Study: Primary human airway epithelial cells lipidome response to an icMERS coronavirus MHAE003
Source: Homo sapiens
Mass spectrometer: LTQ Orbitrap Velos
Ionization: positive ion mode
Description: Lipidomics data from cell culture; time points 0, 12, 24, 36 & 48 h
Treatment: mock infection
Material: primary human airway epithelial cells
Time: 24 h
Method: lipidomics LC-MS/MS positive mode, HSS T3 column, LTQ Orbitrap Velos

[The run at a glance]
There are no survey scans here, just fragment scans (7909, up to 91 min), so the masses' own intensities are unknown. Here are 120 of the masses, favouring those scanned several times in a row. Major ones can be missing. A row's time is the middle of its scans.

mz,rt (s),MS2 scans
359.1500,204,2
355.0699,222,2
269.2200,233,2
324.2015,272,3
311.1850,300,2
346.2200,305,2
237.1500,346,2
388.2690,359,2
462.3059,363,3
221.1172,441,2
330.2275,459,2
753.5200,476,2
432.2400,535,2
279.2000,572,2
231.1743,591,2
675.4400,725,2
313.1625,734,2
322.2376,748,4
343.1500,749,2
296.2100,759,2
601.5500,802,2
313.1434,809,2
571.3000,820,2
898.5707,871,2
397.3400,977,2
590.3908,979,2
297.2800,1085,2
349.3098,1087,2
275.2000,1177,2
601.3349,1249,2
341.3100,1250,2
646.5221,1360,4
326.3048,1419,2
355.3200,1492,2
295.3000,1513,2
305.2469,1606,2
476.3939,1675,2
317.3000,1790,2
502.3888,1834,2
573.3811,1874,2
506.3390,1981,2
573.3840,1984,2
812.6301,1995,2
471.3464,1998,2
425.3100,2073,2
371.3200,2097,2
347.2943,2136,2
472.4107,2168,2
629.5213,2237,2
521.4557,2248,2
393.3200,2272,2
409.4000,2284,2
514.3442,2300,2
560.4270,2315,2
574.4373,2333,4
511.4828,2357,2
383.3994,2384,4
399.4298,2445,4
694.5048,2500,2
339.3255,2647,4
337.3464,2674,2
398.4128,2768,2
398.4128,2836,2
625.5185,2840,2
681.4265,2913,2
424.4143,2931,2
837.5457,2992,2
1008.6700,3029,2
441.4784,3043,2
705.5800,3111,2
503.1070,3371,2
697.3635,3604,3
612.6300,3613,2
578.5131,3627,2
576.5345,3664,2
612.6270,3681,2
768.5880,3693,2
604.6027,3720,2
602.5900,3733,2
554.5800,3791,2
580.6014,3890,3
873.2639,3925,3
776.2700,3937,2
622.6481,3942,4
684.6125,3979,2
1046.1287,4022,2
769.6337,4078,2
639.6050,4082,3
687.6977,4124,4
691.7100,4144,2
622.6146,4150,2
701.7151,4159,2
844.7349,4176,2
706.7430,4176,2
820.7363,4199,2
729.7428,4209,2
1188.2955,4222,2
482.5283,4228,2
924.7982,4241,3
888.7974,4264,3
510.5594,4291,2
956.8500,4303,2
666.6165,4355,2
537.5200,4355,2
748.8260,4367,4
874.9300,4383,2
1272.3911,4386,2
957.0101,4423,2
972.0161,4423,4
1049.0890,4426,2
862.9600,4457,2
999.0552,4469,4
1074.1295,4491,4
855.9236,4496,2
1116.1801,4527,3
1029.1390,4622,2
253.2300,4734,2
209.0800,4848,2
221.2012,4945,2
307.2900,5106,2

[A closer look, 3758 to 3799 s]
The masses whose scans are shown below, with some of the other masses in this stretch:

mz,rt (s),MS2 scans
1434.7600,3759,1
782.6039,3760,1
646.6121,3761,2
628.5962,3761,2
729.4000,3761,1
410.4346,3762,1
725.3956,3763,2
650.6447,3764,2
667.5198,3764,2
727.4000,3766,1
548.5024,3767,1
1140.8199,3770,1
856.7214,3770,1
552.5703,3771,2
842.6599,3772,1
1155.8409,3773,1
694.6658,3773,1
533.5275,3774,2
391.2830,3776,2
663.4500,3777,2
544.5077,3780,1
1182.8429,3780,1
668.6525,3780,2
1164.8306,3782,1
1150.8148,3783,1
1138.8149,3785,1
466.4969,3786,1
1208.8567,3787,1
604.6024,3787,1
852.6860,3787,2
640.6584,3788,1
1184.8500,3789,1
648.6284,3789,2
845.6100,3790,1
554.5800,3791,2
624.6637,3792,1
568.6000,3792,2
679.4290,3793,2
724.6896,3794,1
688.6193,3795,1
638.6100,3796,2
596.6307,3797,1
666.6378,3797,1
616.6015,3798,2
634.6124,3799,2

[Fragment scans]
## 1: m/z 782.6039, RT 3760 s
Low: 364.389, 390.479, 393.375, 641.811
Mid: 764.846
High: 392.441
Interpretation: Ion formula probably C45H85NO7P+.

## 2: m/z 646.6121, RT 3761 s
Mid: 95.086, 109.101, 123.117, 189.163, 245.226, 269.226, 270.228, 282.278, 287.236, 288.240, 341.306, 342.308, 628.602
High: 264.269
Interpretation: ceramide; Cer 18:1;O2/24:2; C42H79NO3; [M+H]+. Double-bond positions are not determined.
Assigned peaks: 628.602 C42H78NO2+ (loss of H2O); 341.306 C21H41O3+; 287.236 C20H31O+; 282.278 C18H36NO+; 269.226 C20H29+; 264.269 C18H34N+; 245.226 C18H29+; 189.163 C14H21+; 123.117 C9H15+; 109.101 C8H13+; 95.086 C7H11+

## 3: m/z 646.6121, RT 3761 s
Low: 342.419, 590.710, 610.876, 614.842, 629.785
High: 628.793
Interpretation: Ion formula C42H80NO3+; adduct and structure open. A better scan would help confirm this. Much of the strong signal is not assigned to this ion.

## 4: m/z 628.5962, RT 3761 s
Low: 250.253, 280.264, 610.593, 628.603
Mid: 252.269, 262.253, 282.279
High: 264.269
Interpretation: Ion C42H78NO2+, likely [M+H-H2O]+ of C42H79NO3; structure open. Class: Sphingolipids.
Assigned peaks: 628.603 C42H78NO2+ precursor; 282.279 C18H36NO+; 264.269 C18H34N+; 262.253 C18H32N+; 252.269 C17H34N+

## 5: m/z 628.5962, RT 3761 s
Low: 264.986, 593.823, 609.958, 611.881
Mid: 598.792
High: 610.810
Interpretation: Likely inorganic or metal-containing ion. A better scan would help confirm this.

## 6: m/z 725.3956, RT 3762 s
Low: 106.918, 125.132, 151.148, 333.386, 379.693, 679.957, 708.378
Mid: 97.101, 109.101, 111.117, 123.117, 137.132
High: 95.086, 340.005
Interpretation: Small ions: 151.148 C11H19+, 137.132 C10H17+, 125.132 C9H17+, 123.117 C9H15+, 111.117 C8H15+, 109.101 C8H13+, 97.101 C7H13+, 95.086 C7H11+.

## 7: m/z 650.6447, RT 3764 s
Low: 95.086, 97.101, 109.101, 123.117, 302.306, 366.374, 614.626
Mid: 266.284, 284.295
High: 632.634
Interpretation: Ion C42H84NO3+, likely [M+H]+ of C42H83NO3; structure open. Class: Sphingolipids.
Assigned peaks: 632.634 C42H82NO2+ (loss of H2O); 614.626 C42H80NO+ (loss of 2 H2O); 302.306 C18H40NO2+; 284.295 C18H38NO+; 266.284 C18H36N+; 109.101 C8H13+; 95.086 C7H11+

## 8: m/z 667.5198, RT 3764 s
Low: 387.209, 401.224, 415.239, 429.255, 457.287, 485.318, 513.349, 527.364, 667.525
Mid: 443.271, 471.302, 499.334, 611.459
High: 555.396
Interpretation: Ion formula probably C43H72O3P+.
Assigned peaks: 667.525 C43H72O3P+ precursor; 611.459 C39H64O3P+ (loss of C4H8); 555.396 C35H56O3P+; 499.334 C31H48O3P+; 485.318 C30H46O3P+; 471.302 C29H44O3P+; 457.287 C28H42O3P+; 443.271 C27H40O3P+; 429.255 C26H38O3P+; 401.224 C24H34O3P+

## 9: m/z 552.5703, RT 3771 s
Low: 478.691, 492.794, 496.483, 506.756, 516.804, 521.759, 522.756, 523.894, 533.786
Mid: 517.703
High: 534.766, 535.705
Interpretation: Ion formula probably C36H74NO2+.

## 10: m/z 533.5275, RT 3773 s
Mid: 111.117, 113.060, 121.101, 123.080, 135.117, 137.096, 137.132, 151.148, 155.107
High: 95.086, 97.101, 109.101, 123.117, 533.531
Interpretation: Ion formula C36H69O2+; adduct and structure open.
Assigned peaks: 533.531 C36H69O2+ precursor; 155.107 C9H15O2+; 151.148 C11H19+; 137.132 C10H17+; 137.096 C9H13O+; 135.117 C10H15+; 123.117 C9H15+; 123.080 C8H11O+; 121.101 C9H13+; 113.060 C6H9O2+; 111.117 C8H15+; 109.101 C8H13+; 97.101 C7H13+; 95.086 C7H11+

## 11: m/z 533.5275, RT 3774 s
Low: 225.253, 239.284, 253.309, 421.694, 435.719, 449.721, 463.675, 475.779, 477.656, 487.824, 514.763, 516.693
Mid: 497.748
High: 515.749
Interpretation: Ion formula C36H69O2+; adduct and structure open. A better scan would help confirm this.

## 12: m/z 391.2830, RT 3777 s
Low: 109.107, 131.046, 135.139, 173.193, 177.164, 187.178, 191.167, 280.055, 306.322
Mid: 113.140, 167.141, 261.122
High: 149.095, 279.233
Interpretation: Ion formula probably C24H39O4+. A better scan would help confirm this.

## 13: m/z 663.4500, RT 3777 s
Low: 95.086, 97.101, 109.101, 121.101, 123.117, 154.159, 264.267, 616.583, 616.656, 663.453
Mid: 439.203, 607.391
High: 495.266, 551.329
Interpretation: [M+H]+ of Tris(2,4-di-tert-butylphenyl)phosphate (C42H63O4P); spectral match. CC(C)(C)c1ccc(OP(=O)(Oc2ccc(C(C)(C)C)cc2C(C)(C)C)Oc2ccc(C(C)(C)C)cc2C(C)(C)C)c(C(C)(C)C)c1. Compound class: Organic phosphoric acids and derivatives.
Assigned peaks: 663.453 C42H64O4P+ precursor; 607.391 C38H56O4P+ (loss of C4H8); 551.329 C34H48O4P+; 495.266 C30H40O4P+; 439.203 C26H32O4P+

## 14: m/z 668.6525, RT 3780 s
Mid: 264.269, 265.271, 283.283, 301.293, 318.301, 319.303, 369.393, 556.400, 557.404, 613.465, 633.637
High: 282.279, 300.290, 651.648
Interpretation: Ion formula C42H86NO4+; adduct and structure open.

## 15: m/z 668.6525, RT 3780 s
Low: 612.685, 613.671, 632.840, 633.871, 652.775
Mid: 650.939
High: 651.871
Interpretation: Likely inorganic or metal-containing ion.

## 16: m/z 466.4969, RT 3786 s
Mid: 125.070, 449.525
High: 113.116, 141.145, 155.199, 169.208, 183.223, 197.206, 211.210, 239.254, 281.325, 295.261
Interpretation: Ion formula C31H64NO+; adduct and structure open. A better scan would help confirm this.

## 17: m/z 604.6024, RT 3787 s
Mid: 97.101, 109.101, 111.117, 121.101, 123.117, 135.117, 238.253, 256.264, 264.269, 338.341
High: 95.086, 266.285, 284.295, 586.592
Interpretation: Ion formula C40H78NO2+; adduct and structure open. Class: Sphingolipids.
Assigned peaks: 586.592 C40H76NO+ (loss of H2O); 338.341 C22H44NO+; 284.295 C18H38NO+; 266.285 C18H36N+; 264.269 C18H34N+; 256.264 C16H34NO+; 238.253 C16H32N+; 135.117 C10H15+; 123.117 C9H15+; 121.101 C9H13+; 111.117 C8H15+; 109.101 C8H13+; 97.101 C7H13+; 95.086 C7H11+

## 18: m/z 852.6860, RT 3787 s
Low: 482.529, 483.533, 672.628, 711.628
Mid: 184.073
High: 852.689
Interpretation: [M+H]+ of PC O-42:4, C50H94NO7P (rule-based lipid annotation).
Assigned peaks: 852.689 C50H95NO7P+ precursor; 711.628 C47H83O4+; 482.529 C32H68NO+; 184.073 C5H15NO4P+

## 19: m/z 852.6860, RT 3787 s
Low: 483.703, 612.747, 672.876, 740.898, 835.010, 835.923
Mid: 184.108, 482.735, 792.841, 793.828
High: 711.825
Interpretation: Ion formula probably C50H95NO7P+. A better scan would help confirm this.

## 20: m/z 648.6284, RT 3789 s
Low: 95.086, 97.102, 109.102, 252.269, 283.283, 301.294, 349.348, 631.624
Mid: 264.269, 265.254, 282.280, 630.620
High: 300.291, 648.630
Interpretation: Fragments are those of a ceramide. Mass fits Cer 18:1;O2/24:1, C42H81NO3, as [M+H]+. Double-bond positions are not determined.
Assigned peaks: 648.630 C42H82NO3+ precursor; 630.620 C42H80NO2+ (loss of H2O); 349.348 C24H45O+; 300.291 C18H38NO2+; 282.280 C18H36NO+; 265.254 C18H33O+; 264.269 C18H34N+; 252.269 C17H34N+; 109.102 C8H13+; 97.102 C7H13+; 95.086 C7H11+

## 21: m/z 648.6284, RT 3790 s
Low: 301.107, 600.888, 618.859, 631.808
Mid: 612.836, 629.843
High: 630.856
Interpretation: Ion formula C42H82NO3+; adduct and structure open. A better scan would help confirm this.

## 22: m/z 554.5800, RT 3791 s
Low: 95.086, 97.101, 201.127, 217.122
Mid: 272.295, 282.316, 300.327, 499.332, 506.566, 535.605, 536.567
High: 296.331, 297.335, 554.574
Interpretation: Small ions: 97.101 C7H13+, 95.086 C7H11+.

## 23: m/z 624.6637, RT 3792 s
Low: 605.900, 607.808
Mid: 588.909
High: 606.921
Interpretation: Ion formula probably C41H86NO2+.

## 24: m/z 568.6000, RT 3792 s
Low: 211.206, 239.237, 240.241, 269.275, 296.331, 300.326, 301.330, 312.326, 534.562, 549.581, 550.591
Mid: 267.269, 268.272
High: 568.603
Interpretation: Likely inorganic or metal-containing ion. A better scan would help confirm this.

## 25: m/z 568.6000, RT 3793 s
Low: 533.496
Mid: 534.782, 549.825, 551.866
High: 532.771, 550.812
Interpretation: Likely inorganic or metal-containing ion.

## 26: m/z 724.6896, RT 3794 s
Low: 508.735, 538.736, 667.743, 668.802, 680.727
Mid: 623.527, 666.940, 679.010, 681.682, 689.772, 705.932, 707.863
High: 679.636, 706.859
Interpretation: Losses from the precursor: HNCO to 681.682, C2H7N to 679.636.

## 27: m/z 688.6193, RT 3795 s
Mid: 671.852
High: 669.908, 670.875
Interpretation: Likely inorganic or metal-containing ion. A better scan would help confirm this.

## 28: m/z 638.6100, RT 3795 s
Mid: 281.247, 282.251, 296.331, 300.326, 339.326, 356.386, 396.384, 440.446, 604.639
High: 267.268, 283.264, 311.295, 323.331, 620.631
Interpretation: Tentative formulas, best first: C40H80NO4+, score 0.28.

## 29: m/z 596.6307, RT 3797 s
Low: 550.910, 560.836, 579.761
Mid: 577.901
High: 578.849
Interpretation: Likely inorganic or metal-containing ion. A better scan would help confirm this.

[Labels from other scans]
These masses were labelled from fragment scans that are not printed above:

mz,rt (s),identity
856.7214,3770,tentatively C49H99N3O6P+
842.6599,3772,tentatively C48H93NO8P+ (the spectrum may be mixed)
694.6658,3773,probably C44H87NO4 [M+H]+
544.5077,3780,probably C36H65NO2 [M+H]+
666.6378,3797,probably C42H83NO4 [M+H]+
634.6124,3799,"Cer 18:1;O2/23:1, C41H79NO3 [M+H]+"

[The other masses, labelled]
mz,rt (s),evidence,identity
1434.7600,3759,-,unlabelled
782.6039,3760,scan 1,tentatively C45H85NO7P+
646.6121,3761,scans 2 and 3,"Cer 18:1;O2/24:2, C42H79NO3 [M+H]+"
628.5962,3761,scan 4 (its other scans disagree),probably C42H79NO3 [M+H-H2O]+
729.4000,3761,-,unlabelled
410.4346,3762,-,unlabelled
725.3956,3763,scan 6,unlabelled
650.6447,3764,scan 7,probably C42H83NO3 [M+H]+
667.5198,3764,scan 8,tentatively C43H72O3P+
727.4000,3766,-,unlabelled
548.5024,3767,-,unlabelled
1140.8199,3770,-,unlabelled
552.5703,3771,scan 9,tentatively C36H74NO2+
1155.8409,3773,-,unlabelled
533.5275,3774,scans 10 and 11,C36H69O2+
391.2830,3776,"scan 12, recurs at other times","tentatively C24H39O4+ (perhaps background, or a peak's tail)"
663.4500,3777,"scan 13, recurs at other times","putatively Tris(2,4-di-tert-butylphenyl)phosphate, C42H63O4P [M+H]+, usually a lab contaminant (perhaps background, or a peak's tail)"
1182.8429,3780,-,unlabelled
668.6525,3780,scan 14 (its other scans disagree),probably C42H86NO4+
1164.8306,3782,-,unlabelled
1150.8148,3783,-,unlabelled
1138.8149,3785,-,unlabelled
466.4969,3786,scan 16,probably C31H64NO+
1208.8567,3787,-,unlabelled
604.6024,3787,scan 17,C40H78NO2+
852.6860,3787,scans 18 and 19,"PC O-42:4, C50H94NO7P [M+H]+"
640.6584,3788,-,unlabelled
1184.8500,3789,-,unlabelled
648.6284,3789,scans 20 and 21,"Cer 18:1;O2/24:1, C42H81NO3 [M+H]+"
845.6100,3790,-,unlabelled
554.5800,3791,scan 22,unlabelled
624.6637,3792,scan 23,tentatively C41H86NO2+
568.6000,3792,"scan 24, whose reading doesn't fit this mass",unlabelled
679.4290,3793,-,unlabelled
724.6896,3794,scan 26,unlabelled
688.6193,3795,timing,probably [M+Na]+ of the molecule that gives 666.6378 (C42H83NO4)
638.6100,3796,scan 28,unlabelled
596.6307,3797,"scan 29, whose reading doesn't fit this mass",unlabelled
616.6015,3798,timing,probably [M+H-H2O]+ of the molecule that gives 634.6124 (Cer 18:1;O2/23:1)

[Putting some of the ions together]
- At 3797 s, 2 masses probably come from one molecule, C42H83NO4: 666.6378 [M+H]+ and 688.6193 [M+Na]+.
- At 3799 s, 2 masses probably come from one molecule, Cer 18:1;O2/23:1 (C41H79NO3): 634.6124 [M+H]+ and 616.6015 [M+H-H2O]+.